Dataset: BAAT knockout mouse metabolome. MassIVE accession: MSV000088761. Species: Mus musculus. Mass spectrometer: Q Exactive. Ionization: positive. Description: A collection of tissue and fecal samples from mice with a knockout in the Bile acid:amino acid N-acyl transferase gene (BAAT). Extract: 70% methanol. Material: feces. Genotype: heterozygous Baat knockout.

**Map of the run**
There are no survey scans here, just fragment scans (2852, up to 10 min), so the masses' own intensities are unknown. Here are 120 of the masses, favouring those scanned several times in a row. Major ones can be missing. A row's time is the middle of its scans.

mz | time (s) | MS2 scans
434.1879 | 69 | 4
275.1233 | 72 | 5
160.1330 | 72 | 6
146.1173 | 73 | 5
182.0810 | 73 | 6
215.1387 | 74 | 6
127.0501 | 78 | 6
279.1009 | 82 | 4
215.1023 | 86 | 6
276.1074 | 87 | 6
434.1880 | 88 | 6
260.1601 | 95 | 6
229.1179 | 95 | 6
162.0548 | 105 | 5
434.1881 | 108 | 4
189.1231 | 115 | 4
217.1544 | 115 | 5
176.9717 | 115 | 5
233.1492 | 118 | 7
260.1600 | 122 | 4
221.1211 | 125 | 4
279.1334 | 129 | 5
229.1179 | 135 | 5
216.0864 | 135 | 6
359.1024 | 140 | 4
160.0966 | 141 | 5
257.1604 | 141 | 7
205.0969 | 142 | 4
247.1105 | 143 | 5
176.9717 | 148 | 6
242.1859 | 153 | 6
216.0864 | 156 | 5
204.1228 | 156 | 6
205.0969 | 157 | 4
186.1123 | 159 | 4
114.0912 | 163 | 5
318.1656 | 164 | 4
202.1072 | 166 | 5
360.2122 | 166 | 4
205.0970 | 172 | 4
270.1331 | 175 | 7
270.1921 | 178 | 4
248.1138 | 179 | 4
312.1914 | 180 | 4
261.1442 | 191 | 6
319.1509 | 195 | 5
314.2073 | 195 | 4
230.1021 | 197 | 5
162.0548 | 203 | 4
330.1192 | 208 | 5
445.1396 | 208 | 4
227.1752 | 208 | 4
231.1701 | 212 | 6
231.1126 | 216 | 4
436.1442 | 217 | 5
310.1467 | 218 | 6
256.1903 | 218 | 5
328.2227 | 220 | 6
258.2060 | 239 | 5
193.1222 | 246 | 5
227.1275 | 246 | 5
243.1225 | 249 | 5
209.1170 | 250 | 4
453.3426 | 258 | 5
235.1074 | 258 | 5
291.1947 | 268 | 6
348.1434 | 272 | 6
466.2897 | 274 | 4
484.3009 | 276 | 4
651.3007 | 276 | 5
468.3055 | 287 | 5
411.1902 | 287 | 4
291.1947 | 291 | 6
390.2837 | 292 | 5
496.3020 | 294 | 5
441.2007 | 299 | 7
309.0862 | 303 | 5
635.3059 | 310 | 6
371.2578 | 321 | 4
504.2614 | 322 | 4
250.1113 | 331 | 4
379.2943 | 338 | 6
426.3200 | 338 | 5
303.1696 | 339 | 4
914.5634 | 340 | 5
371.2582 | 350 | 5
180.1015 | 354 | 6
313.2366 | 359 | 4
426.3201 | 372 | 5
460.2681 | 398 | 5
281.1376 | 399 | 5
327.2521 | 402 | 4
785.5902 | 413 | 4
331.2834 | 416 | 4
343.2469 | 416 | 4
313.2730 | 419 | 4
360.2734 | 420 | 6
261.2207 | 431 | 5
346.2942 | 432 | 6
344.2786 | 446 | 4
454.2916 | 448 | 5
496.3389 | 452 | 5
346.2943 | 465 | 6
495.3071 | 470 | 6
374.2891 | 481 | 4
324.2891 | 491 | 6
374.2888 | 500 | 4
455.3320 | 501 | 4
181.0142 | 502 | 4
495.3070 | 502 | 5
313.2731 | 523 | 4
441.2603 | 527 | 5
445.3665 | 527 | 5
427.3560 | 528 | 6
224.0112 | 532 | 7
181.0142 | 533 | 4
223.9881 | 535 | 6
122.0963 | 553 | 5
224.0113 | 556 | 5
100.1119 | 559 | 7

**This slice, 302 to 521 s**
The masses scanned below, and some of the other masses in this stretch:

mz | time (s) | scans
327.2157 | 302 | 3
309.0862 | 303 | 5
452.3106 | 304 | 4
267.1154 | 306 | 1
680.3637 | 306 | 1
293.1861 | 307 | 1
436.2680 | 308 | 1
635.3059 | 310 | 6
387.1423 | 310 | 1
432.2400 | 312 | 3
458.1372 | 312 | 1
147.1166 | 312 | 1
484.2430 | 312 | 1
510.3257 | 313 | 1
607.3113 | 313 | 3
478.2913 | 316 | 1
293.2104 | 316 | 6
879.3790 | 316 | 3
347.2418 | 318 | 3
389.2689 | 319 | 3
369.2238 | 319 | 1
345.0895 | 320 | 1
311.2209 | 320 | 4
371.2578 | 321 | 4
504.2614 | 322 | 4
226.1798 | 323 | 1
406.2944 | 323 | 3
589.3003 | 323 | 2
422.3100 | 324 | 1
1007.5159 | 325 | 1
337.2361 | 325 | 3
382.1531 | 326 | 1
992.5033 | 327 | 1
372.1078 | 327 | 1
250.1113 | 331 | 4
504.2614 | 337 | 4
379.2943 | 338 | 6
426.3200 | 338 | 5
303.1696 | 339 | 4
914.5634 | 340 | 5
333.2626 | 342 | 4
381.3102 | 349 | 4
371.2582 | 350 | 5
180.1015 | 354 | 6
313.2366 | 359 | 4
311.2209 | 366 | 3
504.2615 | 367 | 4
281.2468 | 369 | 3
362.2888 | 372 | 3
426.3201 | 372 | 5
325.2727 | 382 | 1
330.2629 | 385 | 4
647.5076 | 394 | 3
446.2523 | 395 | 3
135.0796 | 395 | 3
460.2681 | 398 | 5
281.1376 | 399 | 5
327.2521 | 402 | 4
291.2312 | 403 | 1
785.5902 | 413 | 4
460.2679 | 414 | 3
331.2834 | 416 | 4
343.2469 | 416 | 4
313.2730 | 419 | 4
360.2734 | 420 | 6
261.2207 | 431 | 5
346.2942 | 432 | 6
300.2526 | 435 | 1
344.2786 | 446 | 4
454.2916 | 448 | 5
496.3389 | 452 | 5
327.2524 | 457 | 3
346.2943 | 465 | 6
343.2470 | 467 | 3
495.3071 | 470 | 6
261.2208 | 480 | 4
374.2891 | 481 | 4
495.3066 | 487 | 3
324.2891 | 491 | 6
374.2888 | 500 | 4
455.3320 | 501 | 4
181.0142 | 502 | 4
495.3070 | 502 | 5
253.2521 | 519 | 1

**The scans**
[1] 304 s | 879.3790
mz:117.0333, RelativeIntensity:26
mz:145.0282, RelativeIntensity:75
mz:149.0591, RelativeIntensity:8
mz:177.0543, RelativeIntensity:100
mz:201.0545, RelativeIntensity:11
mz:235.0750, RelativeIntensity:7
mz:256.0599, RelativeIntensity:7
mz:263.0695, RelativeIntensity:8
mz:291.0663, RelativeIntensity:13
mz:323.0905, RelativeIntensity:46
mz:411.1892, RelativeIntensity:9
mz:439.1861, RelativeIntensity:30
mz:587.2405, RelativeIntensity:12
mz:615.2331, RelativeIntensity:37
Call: C48H55N4O12+; most likely C48H54N4O12 as [M+H]+. No structure assigned.
Fragment ions: 117.0333: C8H5O+; 145.0282: C9H5O2+; 149.0591: C9H9O2+; 177.0543: C10H9O3+; 201.0545: C12H9O3+; 235.0750: C16H11O2+; 256.0599: C14H10NO4+; 263.0695: C17H11O3+; 323.0905: C19H15O5+; 411.1892: C23H27N2O5+; 439.1861: C24H27N2O6+; 587.2405: C38H35O6+; 615.2331: C34H35N2O9+

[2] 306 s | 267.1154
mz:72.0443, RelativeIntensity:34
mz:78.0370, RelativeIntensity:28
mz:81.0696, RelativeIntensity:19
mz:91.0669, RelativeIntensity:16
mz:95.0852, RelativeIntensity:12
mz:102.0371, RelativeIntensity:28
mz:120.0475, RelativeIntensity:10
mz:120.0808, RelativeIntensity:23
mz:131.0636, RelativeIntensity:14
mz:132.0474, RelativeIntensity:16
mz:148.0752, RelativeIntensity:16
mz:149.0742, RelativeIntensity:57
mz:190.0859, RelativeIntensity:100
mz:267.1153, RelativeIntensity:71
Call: [M+H]+ of C13H18N2O2S, probably 3-[(2-phenylacetyl)amino]-N-(2-sulfanylethyl)propanamide, O=C(CCNC(=O)Cc1ccccc1)NCCS.
Fragment ions: 72.0443: C3H6NO+; 78.0370: C2H8NS+; 81.0696: C6H9+; 95.0852: C7H11+; 102.0371: C4H8NS+; 120.0475: C4H10NOS+ (*CC(=O)NCCS); 120.0808: C8H10N+; 131.0636: C5H11N2S+; 132.0474: C5H10NOS+ (*CCC(=O)NCCS); 148.0752: C9H10NO+ (*CNC(=O)Cc1ccccc1); 149.0742: C5H13N2OS+ (*NCCC(=O)NCCS); 190.0859: C11H12NO2+ (*C(=O)CCNC(=O)Cc1ccccc1); 267.1153: precursor
Structure candidates for C13H18N2O2S [M+H]+, most likely first: 0.71 3-[(2-phenylacetyl)amino]-N-(2-sulfanylethyl)propanamide, O=C(CCNC(=O)Cc1ccccc1)NCCS; 0.29 other

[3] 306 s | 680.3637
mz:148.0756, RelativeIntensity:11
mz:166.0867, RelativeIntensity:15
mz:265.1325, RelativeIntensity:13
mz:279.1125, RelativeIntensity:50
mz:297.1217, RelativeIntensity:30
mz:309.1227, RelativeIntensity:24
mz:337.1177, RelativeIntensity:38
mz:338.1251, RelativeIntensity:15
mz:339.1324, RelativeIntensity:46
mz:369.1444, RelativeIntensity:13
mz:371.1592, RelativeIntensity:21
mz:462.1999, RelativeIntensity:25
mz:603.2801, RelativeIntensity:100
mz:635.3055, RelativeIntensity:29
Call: Losses from the precursor: C2H7N to 635.3055. No formula scored well. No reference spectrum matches.

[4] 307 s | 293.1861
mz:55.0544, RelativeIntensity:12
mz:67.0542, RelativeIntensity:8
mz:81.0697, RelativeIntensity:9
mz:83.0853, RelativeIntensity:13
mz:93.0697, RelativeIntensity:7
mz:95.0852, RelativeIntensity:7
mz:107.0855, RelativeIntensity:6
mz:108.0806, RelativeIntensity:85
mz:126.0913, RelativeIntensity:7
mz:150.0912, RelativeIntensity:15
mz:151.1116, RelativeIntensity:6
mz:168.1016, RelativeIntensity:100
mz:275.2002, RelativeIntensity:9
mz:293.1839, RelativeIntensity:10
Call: Ion formula probably C16H25N2O3+. This scan alone may not settle the call.
Fragment ions: 55.0544: C4H7+; 67.0542: C5H7+; 81.0697: C6H9+; 83.0853: C6H11+; 93.0697: C7H9+; 95.0852: C7H11+; 107.0855: C8H11+; 108.0806: C7H10N+; 126.0913: C7H12NO+; 150.0912: C9H12NO+; 151.1116: C10H15O+; 168.1016: C9H14NO2+; 293.1839: precursor

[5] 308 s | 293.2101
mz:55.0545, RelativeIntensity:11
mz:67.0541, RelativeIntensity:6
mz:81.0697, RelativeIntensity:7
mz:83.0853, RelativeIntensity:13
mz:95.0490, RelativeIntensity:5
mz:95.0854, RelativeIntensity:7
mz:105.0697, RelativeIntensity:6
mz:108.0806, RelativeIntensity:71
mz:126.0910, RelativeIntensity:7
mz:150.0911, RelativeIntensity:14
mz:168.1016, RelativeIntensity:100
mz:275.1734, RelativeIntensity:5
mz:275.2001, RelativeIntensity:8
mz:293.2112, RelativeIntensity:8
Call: Composition C18H29O3+; not identified further. Much of the strong signal is not assigned to this ion.

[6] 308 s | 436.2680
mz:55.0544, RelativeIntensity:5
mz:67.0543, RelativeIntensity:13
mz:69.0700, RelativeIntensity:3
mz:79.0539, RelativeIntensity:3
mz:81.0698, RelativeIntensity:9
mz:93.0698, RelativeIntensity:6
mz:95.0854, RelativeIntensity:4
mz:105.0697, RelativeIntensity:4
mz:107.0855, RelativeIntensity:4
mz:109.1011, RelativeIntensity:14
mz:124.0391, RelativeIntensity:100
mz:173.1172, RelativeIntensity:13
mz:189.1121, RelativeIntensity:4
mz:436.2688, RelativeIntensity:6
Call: Ion formula probably C24H38NO6+. This spectrum alone may not be enough to confirm it.
Fragment ions: 55.0544: C4H7+; 67.0543: C5H7+; 81.0698: C6H9+; 93.0698: C7H9+; 95.0854: C7H11+; 105.0697: C8H9+; 109.1011: C8H13+; 173.1172: C9H17O3+; 189.1121: C9H17O4+; 436.2688: precursor

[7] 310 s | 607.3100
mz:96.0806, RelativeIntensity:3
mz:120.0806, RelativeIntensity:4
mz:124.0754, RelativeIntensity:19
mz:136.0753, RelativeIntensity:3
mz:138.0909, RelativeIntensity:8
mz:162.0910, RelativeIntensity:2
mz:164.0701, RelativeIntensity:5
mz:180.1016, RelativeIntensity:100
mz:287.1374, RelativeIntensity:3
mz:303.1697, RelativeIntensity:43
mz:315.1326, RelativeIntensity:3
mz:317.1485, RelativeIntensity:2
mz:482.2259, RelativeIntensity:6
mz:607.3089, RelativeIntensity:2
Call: C33H43N4O7+; most likely C33H42N4O7 as [M+H]+. No structure assigned. Likely class: Tetrapyrroles and derivatives.
Fragment ions: 120.0806: C8H10N+; 124.0754: C7H10NO+; 138.0909: C8H12NO+; 164.0701: C9H10NO2+; 180.1016: C10H14NO2+; 303.1697: C17H23N2O3+; 482.2259: C26H32N3O6+; 607.3089: precursor

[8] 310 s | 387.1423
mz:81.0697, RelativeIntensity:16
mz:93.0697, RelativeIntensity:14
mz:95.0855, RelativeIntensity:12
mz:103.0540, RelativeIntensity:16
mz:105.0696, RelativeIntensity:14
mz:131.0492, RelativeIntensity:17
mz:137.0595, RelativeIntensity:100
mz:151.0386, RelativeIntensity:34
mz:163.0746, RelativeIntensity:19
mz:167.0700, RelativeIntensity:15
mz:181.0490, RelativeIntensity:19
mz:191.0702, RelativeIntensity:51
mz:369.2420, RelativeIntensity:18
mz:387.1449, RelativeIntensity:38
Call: Ion formula probably C21H23O7+. This scan alone may not settle the call.
Fragment ions: 81.0697: C6H9+; 93.0697: C7H9+; 95.0855: C7H11+; 103.0540: C8H7+; 105.0696: C8H9+; 131.0492: C9H7O+; 137.0595: C8H9O2+; 151.0386: C8H7O3+; 163.0746: C10H11O2+; 167.0700: C9H11O3+; 181.0490: C9H9O4+; 191.0702: C11H11O3+; 387.1449: precursor

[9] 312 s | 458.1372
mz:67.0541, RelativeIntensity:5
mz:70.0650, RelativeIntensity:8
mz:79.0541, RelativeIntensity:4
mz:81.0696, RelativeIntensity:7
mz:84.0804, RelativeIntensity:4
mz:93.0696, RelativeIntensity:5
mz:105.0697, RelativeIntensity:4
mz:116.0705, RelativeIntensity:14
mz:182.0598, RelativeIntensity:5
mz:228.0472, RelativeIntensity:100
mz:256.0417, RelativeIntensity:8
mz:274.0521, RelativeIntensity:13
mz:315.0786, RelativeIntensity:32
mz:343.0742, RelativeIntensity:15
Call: Ion formula probably C22H24N3O6S+. Likely class: Carboxylic acids and derivatives.
Fragment ions: 67.0541: C5H7+; 70.0650: C4H8N+; 81.0696: C6H9+; 93.0696: C7H9+; 116.0705: C5H10NO2+; 228.0472: C13H10NOS+; 256.0417: C14H10NO2S+; 274.0521: C14H12NO3S+; 315.0786: C16H15N2O3S+; 343.0742: C17H15N2O4S+
Structure candidates for C22H23N3O6S [M+H]+, most likely first: 0.16 O=C(NC(CO)C(=O)N1CCCC1C(=O)O)C1CSC(c2ccc3ccccc3c2O)=N1 (in silico); 0.84 other

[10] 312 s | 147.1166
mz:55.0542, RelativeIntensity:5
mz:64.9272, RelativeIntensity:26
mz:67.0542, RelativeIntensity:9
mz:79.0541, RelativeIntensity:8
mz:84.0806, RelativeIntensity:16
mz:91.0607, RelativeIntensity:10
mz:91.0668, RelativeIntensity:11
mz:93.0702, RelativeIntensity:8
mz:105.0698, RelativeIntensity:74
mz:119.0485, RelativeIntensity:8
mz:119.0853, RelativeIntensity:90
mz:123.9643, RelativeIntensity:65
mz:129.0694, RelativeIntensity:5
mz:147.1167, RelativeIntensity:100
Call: Losses from the precursor: C2H4 to 119.0853, C3H6 to 105.0698. By mass alone: 119.0853 C9H11+, 105.0698 C8H9+, 93.0702 C7H9+, 79.0541 C6H7+, 67.0542 C5H7+, 55.0542 C4H7+. No formula scored well. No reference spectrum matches.

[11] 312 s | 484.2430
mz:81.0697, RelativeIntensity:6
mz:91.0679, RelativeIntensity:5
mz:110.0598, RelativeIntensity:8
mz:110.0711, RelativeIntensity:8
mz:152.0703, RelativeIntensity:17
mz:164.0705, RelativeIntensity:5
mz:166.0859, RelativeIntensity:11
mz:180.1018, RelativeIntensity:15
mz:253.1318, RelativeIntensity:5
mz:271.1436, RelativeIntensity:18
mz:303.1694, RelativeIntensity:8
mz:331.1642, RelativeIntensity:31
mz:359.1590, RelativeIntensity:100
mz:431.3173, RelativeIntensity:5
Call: C26H34N3O6+; most likely C26H33N3O6 as [M+H]+. No structure assigned.
Fragment ions: 81.0697: C6H9+; 110.0598: C6H8NO+; 110.0711: C5H8N3+; 152.0703: C8H10NO2+; 164.0705: C9H10NO2+; 166.0859: C9H12NO2+; 180.1018: C10H14NO2+; 271.1436: C16H19N2O2+; 303.1694: C17H23N2O3+; 331.1642: C18H23N2O4+; 359.1590: C19H23N2O5+

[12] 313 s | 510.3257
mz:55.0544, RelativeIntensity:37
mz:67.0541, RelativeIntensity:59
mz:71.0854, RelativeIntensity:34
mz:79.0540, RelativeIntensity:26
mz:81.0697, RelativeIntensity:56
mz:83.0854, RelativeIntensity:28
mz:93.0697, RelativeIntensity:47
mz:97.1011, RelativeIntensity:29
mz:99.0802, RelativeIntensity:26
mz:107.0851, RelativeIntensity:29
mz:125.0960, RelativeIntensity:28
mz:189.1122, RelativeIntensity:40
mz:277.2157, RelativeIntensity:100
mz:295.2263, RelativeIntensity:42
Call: C24H48NO10+; most likely C24H44O10 as [M+NH4]+. No structure assigned.
Fragment ions: 55.0544: C4H7+; 67.0541: C5H7+; 71.0854: C5H11+; 79.0540: C6H7+; 81.0697: C6H9+; 83.0854: C6H11+; 93.0697: C7H9+; 97.1011: C7H13+; 99.0802: C6H11O+; 107.0851: C8H11+; 125.0960: C8H13O+; 189.1122: C9H17O4+; 277.2157: C18H29O2+

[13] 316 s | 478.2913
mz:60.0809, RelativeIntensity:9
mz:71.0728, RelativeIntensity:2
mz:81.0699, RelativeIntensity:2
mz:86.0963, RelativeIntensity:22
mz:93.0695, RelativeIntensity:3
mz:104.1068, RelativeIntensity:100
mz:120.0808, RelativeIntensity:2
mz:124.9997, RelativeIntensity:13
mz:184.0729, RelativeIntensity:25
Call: C23H45NO7P+; most likely C23H44NO7P as [M+H]+. No structure assigned. Likely class: Glycerophospholipids.
Fragment ions: 60.0809: C3H10N+; 86.0963: C5H12N+; 104.1068: C5H14NO+; 124.9997: C2H6O4P+; 184.0729: C5H15NO4P+

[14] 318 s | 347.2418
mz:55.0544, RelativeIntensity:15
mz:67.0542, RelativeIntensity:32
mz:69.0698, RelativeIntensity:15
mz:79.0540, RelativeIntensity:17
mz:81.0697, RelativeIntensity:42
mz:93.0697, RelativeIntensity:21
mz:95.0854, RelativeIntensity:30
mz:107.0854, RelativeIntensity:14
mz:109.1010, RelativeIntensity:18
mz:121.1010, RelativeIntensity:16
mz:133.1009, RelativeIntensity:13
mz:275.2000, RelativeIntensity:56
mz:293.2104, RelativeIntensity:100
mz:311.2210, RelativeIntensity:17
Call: C18H35O6+; most likely C18H34O6 as [M+H]+. No structure assigned. Likely class: Fatty Acyls.
Fragment ions: 55.0544: C4H7+; 67.0542: C5H7+; 69.0698: C5H9+; 79.0540: C6H7+; 81.0697: C6H9+; 93.0697: C7H9+; 95.0854: C7H11+; 107.0854: C8H11+; 109.1010: C8H13+; 121.1010: C9H13+; 133.1009: C10H13+; 275.2000: C18H27O2+; 293.2104: C18H29O3+ loss of 3 H2O; 311.2210: C18H31O4+ loss of 2 H2O

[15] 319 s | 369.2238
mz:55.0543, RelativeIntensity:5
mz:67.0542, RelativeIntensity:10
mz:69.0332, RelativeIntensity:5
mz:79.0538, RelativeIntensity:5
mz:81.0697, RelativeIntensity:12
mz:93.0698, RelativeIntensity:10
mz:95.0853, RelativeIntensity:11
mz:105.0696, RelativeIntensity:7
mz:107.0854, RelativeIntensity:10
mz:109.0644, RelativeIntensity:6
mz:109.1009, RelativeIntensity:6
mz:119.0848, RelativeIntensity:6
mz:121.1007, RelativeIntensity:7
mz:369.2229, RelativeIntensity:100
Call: Elutes with scan 14, and the two masses fit one molecule, C18H34O6, as [M+H]+ there and [M+Na]+ here. That would make the ion C18H34NaO6+.
Fragment ions: 55.0543: C4H7+; 67.0542: C5H7+; 69.0332: C4H5O+; 79.0538: C6H7+; 81.0697: C6H9+; 93.0698: C7H9+; 95.0853: C7H11+; 105.0696: C8H9+; 107.0854: C8H11+; 109.0644: C7H9O+; 109.1009: C8H13+; 119.0848: C9H11+; 121.1007: C9H13+; 369.2229: precursor

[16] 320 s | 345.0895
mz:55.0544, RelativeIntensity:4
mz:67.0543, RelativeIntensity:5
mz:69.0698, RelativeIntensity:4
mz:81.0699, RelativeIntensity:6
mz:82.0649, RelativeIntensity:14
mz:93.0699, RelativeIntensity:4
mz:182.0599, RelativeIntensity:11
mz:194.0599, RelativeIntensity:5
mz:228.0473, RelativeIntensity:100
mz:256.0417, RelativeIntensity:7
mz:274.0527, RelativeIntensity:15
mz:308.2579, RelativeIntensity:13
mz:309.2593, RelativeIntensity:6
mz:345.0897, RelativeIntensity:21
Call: C17H17N2O4S+; most likely C17H16N2O4S as [M+H]+. No structure assigned.
Fragment ions: 55.0544: C4H7+; 67.0543: C5H7+; 69.0698: C5H9+; 81.0699: C6H9+; 82.0649: C5H8N+; 93.0699: C7H9+; 182.0599: C12H8NO+; 194.0599: C13H8NO+; 228.0473: C13H10NOS+; 256.0417: C14H10NO2S+ loss of C3H7NO2; 274.0527: C14H12NO3S+ loss of C3H5NO; 345.0897: precursor

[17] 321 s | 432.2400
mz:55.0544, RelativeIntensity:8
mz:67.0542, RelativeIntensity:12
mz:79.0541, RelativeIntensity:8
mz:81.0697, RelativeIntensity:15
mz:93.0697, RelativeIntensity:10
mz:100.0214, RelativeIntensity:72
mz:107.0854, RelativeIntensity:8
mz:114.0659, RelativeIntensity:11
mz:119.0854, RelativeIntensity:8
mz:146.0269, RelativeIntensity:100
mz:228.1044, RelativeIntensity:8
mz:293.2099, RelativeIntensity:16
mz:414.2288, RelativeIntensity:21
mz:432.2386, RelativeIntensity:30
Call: Ion formula probably C21H38NO6S+. This scan alone may not settle the call.
Fragment ions: 55.0544: C4H7+; 67.0542: C5H7+; 79.0541: C6H7+; 81.0697: C6H9+; 93.0697: C7H9+; 100.0214: C4H6NS+; 107.0854: C8H11+; 119.0854: C9H11+; 146.0269: C5H8NO2S+; 228.1044: C11H18NO2S+; 293.2099: C18H29O3+; 414.2288: C21H36NO5S+ loss of H2O; 432.2386: precursor

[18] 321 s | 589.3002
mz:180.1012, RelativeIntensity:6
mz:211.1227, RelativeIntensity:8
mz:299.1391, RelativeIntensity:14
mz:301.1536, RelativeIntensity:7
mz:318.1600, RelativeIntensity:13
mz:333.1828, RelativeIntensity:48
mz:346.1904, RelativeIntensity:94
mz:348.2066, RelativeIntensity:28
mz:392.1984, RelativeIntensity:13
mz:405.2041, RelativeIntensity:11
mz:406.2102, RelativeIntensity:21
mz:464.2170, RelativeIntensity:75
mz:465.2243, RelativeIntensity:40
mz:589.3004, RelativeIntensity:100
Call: C33H41N4O6+; most likely C33H40N4O6 as [M+H]+. No structure assigned. Likely class: Tetrapyrroles and derivatives.
Fragment ions: 180.1012: C10H14NO2+; 211.1227: C14H15N2+; 299.1391: C17H19N2O3+; 301.1536: C17H21N2O3+; 318.1600: C20H20N3O+; 333.1828: C21H23N3O+•; 346.1904: C22H24N3O+; 348.2066: C22H26N3O+; 406.2102: C24H28N3O3+; 464.2170: C26H30N3O5+; 465.2243: C26H31N3O5+•; 589.3004: precursor
Structure candidates for C33H40N4O6 [M+H]+, most likely first: 0.10 CC=C1C(=CC2=NC(=Cc3[nH]c(CC4NC(=O)C(CC)=C4C)c(C)c3CCC(=O)O)C(CCC(=O)O)=C2C)NC(=O)C1C (in silico); 0.90 other

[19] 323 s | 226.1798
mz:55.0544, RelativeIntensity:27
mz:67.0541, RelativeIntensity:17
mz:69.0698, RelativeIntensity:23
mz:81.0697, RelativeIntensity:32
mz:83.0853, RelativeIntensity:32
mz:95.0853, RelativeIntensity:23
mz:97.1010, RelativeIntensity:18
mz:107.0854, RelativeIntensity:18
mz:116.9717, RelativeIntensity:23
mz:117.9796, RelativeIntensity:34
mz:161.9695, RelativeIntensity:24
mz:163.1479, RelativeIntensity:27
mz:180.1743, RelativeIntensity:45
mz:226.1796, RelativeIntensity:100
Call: Ion formula probably C13H24NO2+.
Fragment ions: 55.0544: C4H7+; 67.0541: C5H7+; 69.0698: C5H9+; 81.0697: C6H9+; 83.0853: C6H11+; 95.0853: C7H11+; 97.1010: C7H13+; 107.0854: C8H11+; 163.1479: C12H19+ loss of CH5NO2; 180.1743: C12H22N+ loss of CH2O2; 226.1796: precursor
Structure candidates for C13H25NO3 [M+H-H2O]+, most likely first: 0.11 13-amino-13-oxotridecanoic acid, NC(=O)CCCCCCCCCCCC(=O)O (in silico); 0.89 other

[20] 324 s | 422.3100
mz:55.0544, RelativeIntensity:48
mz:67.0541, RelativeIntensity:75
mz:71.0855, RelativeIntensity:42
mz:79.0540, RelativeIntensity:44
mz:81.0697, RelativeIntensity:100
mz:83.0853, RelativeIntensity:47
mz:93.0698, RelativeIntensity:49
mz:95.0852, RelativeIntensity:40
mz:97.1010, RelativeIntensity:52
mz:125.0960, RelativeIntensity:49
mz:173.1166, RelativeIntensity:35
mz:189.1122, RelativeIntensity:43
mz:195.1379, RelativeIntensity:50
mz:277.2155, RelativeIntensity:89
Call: Probably MG 18:1;O3, C21H40O7, as [M+NH4]+.
Fragment ions: 55.0544: C4H7+; 67.0541: C5H7+; 71.0855: C5H11+; 79.0540: C6H7+; 81.0697: C6H9+; 83.0853: C6H11+; 93.0698: C7H9+; 95.0852: C7H11+; 97.1010: C7H13+; 125.0960: C8H13O+; 173.1166: C9H17O3+; 189.1122: C9H17O4+; 195.1379: C12H19O2+; 277.2155: C18H29O2+

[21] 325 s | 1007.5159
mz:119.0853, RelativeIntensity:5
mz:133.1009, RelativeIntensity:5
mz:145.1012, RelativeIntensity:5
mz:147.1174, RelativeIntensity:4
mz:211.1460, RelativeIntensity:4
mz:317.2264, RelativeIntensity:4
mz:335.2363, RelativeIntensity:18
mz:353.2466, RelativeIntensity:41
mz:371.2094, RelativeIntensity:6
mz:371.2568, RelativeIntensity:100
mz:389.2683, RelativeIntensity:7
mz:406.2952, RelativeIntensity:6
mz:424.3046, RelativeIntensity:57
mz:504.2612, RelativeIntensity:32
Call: Ion formula probably C48H83N2O16S2+.
Fragment ions: 119.0853: C9H11+; 133.1009: C10H13+; 145.1012: C11H13+; 371.2094: C16H35O7S+; 371.2568: C24H35O3+; 389.2683: C24H37O4+; 406.2952: C24H40NO4+
Structure candidates for C24H41NO8S [2M+H]+, most likely first: 0.16 CC(CCC(=O)O)C1CCC2C3C(O)CC4CC(N)(OS(=O)(=O)O)CCC4(C)C3CC(O)C12C (in silico); 0.84 other

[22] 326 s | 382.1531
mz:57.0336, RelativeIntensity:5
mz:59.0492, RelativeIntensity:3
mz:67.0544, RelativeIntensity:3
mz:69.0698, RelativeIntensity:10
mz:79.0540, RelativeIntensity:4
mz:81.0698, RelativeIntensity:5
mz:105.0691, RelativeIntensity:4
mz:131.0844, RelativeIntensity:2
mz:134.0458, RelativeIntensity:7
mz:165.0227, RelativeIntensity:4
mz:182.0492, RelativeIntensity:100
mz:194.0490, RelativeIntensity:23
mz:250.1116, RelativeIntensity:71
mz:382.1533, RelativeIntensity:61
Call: [M+H]+ of C16H23N5O4S, probably CSc1nc(NCC=C(C)C)c2ncn(C3OC(CO)C(O)C3O)c2n1. Likely class: Purine nucleosides.
Fragment ions: 57.0336: C3H5O+; 69.0698: C5H9+ (*CC=C(C)C); 81.0698: C6H9+; 105.0691: C8H9+; 134.0458: C5H4N5+; 182.0492: C6H8N5S+; 194.0490: C7H8N5S+; 250.1116: C11H16N5S+ (*n1cnc2c(NCC=C(C)C)nc(SC)nc21); 382.1533: precursor
Structure candidates for C16H23N5O4S [M+H]+, most likely first: 0.78 CSc1nc(NCC=C(C)C)c2ncn(C3OC(CO)C(O)C3O)c2n1; 0.22 other

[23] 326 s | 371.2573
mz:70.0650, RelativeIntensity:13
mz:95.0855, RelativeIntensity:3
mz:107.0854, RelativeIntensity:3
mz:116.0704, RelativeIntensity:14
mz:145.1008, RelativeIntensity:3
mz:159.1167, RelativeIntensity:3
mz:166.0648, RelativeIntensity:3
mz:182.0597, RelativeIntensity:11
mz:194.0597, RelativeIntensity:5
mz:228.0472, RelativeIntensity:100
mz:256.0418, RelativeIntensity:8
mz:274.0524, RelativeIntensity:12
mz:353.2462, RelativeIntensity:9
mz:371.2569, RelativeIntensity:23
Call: By mass alone: 116.0704 C5H10NO2+, 70.0650 C4H8N+. No formula scored well. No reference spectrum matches.

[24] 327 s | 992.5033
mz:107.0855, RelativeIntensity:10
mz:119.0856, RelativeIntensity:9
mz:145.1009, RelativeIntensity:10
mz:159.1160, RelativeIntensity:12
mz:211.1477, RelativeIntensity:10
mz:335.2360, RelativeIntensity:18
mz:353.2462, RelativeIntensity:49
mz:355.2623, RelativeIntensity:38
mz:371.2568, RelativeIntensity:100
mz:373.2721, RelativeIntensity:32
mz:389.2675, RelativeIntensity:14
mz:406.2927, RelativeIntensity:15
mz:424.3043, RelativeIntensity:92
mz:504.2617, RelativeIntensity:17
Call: By mass alone: 159.1160 C12H15+, 145.1009 C11H13+, 119.0856 C9H11+, 107.0855 C8H11+. No formula scored well. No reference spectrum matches.

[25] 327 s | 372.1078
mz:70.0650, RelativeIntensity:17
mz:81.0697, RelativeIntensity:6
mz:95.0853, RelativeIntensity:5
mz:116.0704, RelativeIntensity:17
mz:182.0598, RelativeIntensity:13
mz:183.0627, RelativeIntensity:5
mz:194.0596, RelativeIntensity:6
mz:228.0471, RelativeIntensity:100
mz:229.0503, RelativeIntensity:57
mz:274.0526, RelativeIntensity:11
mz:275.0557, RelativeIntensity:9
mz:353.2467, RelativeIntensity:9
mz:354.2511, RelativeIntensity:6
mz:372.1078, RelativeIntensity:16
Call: Ion formula probably C19H19N2O4S+. Likely class: Carboxylic acids and derivatives. The selected precursor is its M+1 isotope peak.

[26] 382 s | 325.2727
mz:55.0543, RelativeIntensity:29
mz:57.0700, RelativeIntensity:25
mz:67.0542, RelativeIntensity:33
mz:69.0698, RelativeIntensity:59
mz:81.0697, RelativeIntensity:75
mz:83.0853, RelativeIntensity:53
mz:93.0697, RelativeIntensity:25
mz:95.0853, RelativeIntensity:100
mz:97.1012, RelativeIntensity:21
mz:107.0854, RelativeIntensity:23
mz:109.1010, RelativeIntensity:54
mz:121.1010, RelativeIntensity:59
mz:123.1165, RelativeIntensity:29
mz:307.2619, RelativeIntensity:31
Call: Level 3: related to the [M+H-H2O]+ ion of 8-hydroxy-8-(3-octyloxiran-2-yl)octanoic acid, CCCCCCCCC1OC1C(O)CCCCCCC(=O)O, with +C2H4 (+28.0313 Da). (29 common, 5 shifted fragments) That gives C20H37O3+. Reads as C2H4 more (chain two carbons longer, or two methyls). The scaffold is a hypothesis.
Fragment ions: 55.0543: C4H7+; 57.0700: C4H9+; 67.0542: C5H7+; 69.0698: C5H9+; 81.0697: C6H9+; 83.0853: C6H11+; 93.0697: C7H9+; 95.0853: C7H11+; 97.1012: C7H13+; 107.0854: C8H11+; 109.1010: C8H13+; 121.1010: C9H13+; 123.1165: C9H15+; 307.2619: C20H35O2+ loss of H2O

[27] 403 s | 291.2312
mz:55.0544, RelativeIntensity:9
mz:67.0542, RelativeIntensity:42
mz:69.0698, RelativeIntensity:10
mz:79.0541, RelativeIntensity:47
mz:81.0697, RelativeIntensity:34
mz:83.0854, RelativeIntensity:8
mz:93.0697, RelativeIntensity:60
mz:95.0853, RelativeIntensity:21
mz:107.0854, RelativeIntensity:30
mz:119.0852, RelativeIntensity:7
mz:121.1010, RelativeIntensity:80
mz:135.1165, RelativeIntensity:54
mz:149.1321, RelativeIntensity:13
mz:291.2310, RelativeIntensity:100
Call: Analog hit: FA 18:3;O | [M+H-H2O]+ | delta +14.0157 | +CH2. (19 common, 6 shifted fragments) Ion formula C19H31O2+. Reads as one more CH2 (methylated form or homolog). The link is tentative.
Fragment ions: 55.0544: C4H7+; 67.0542: C5H7+; 69.0698: C5H9+; 79.0541: C6H7+; 81.0697: C6H9+; 83.0854: C6H11+; 93.0697: C7H9+; 95.0853: C7H11+; 107.0854: C8H11+; 119.0852: C9H11+; 121.1010: C9H13+; 135.1165: C10H15+; 149.1321: C11H17+; 291.2310: precursor

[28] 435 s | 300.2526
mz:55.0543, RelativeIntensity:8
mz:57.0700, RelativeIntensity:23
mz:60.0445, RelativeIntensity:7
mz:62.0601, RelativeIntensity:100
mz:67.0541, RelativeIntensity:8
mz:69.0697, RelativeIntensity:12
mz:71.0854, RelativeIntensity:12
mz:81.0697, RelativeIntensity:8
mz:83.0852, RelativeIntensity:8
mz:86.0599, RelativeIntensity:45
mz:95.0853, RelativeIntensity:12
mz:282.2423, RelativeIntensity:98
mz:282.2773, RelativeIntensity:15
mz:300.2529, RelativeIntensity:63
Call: C17H34NO3+; most likely C17H33NO3 as [M+H]+. No structure assigned.
Fragment ions: 55.0543: C4H7+; 57.0700: C4H9+; 60.0445: C2H6NO+; 62.0601: C2H8NO+; 67.0541: C5H7+; 69.0697: C5H9+; 71.0854: C5H11+; 81.0697: C6H9+; 83.0852: C6H11+; 86.0599: C4H8NO+; 95.0853: C7H11+; 282.2423: C17H32NO2+ loss of H2O; 300.2529: precursor
Structure candidates for C17H33NO3 [M+H]+, most likely first: 0.06 CCCCCCCCCCCCC(=O)CC(=O)NCCO (in silico); 0.03 2-[methyl(tetradecanoyl)amino]acetic acid, CCCCCCCCCCCCCC(=O)N(C)CC(=O)O; 0.03 CCCCC(=O)CCCCCCCCCC(=O)NCCO (in silico); 0.88 other

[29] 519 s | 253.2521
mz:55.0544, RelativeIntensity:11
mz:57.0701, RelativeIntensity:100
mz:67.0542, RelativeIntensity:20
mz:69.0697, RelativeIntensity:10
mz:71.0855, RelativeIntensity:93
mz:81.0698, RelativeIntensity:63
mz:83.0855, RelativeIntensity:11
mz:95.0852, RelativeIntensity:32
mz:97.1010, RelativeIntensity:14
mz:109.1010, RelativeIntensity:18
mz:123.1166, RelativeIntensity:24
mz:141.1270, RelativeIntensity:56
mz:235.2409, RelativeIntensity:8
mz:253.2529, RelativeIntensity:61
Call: Composition C17H33O+; not identified further. Likely class: Fatty Acyls.
Fragment ions: 55.0544: C4H7+; 57.0701: C4H9+; 67.0542: C5H7+; 69.0697: C5H9+; 71.0855: C5H11+; 81.0698: C6H9+; 83.0855: C6H11+; 95.0852: C7H11+; 97.1010: C7H13+; 109.1010: C8H13+; 123.1166: C9H15+; 141.1270: C9H17O+; 235.2409: C17H31+ loss of H2O; 253.2529: precursor

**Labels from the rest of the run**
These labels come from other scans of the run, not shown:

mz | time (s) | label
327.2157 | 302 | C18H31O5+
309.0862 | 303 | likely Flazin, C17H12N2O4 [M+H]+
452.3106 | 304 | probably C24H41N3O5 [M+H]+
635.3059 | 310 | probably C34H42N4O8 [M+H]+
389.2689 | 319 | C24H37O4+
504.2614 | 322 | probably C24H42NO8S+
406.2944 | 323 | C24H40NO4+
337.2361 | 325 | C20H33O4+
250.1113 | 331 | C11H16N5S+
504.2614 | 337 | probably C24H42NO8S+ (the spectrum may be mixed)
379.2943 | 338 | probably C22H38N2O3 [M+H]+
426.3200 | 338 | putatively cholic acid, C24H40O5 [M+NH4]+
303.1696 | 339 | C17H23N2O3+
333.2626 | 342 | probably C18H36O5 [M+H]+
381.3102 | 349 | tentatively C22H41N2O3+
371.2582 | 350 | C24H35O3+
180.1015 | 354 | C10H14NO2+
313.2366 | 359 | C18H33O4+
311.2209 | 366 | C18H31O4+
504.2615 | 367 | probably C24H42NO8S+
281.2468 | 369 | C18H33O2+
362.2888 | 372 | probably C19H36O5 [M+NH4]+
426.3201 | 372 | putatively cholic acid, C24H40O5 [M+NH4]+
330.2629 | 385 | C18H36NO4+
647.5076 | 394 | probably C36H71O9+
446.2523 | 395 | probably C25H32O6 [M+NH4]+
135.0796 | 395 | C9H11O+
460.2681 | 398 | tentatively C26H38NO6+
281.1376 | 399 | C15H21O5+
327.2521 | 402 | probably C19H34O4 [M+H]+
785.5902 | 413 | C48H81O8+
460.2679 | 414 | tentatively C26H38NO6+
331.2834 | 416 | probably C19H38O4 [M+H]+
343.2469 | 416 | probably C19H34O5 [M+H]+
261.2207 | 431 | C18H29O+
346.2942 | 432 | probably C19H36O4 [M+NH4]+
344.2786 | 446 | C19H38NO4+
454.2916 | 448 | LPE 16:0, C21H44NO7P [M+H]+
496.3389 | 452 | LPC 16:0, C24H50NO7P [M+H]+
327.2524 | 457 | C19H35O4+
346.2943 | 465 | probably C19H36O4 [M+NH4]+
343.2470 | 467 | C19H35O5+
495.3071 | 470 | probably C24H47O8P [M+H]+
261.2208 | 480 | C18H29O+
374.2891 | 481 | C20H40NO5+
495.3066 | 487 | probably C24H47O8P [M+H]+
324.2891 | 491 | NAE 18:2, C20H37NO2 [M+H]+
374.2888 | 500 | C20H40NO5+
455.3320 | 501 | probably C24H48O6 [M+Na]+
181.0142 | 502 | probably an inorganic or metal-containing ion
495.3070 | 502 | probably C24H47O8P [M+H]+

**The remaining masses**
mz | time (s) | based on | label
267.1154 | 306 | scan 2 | likely 3-[(2-phenylacetyl)amino]-N-(2-sulfanylethyl)propanamide, C13H18N2O2S [M+H]+
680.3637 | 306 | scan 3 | no label
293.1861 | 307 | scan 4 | tentatively C16H25N2O3+
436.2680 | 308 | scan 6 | tentatively C24H38NO6+
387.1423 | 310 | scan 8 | tentatively C21H23O7+
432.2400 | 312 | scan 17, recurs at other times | tentatively C21H38NO6S+ (perhaps background, or a peak's tail)
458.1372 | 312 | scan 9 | tentatively C22H24N3O6S+
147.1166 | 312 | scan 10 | no label
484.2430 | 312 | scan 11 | probably C26H33N3O6 [M+H]+
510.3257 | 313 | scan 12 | probably C24H44O10 [M+NH4]+
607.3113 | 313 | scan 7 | probably C33H42N4O7 [M+H]+
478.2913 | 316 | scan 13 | probably C23H44NO7P [M+H]+
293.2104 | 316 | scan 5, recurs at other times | probably C18H29O3+ (the spectrum may be mixed) (perhaps background, or a peak's tail)
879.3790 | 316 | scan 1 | probably C48H54N4O12 [M+H]+
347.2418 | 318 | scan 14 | probably C18H34O6 [M+H]+
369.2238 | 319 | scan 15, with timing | probably [M+Na]+ of the molecule that gives 347.2418 (C18H34O6)
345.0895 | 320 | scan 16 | probably C17H16N2O4S [M+H]+
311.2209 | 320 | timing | probably [M+H-2H2O]+ of the molecule that gives 347.2418 (C18H34O6)
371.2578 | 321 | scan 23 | no label
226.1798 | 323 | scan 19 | tentatively C13H24NO2+
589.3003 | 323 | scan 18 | probably C33H40N4O6 [M+H]+
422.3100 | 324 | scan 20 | likely MG 18:1;O3, C21H40O7 [M+NH4]+
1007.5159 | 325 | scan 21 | tentatively C48H83N2O16S2+
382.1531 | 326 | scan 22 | likely CSc1nc(NCC=C(C)C)c2ncn(C3OC(CO)C(O)C3O)c2n1, C16H23N5O4S [M+H]+
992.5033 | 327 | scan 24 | no label
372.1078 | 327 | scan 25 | perhaps an isotope peak of C19H19N2O4S+
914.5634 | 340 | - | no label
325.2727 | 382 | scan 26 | C20H37O3+
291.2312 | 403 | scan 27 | C19H31O2+
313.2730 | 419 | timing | probably [M+H-H2O]+ of the molecule that gives 331.2834 (C19H38O4)
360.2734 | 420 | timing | probably [M+NH4]+ of the molecule that gives 343.2469 (C19H34O5)
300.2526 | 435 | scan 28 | probably C17H33NO3 [M+H]+
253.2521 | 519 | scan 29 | C17H33O+

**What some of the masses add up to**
- At 318 s, 3 masses probably come from one molecule, C18H34O6: 347.2418 [M+H]+, 369.2238 [M+Na]+ and 311.2209 [M+H-2H2O]+.
- At 416 s, 2 masses probably come from one molecule, C19H38O4: 331.2834 [M+H]+ and 313.2730 [M+H-H2O]+.
- At 416 s, 2 masses probably come from one molecule, C19H34O5: 343.2469 [M+H]+ and 360.2734 [M+NH4]+.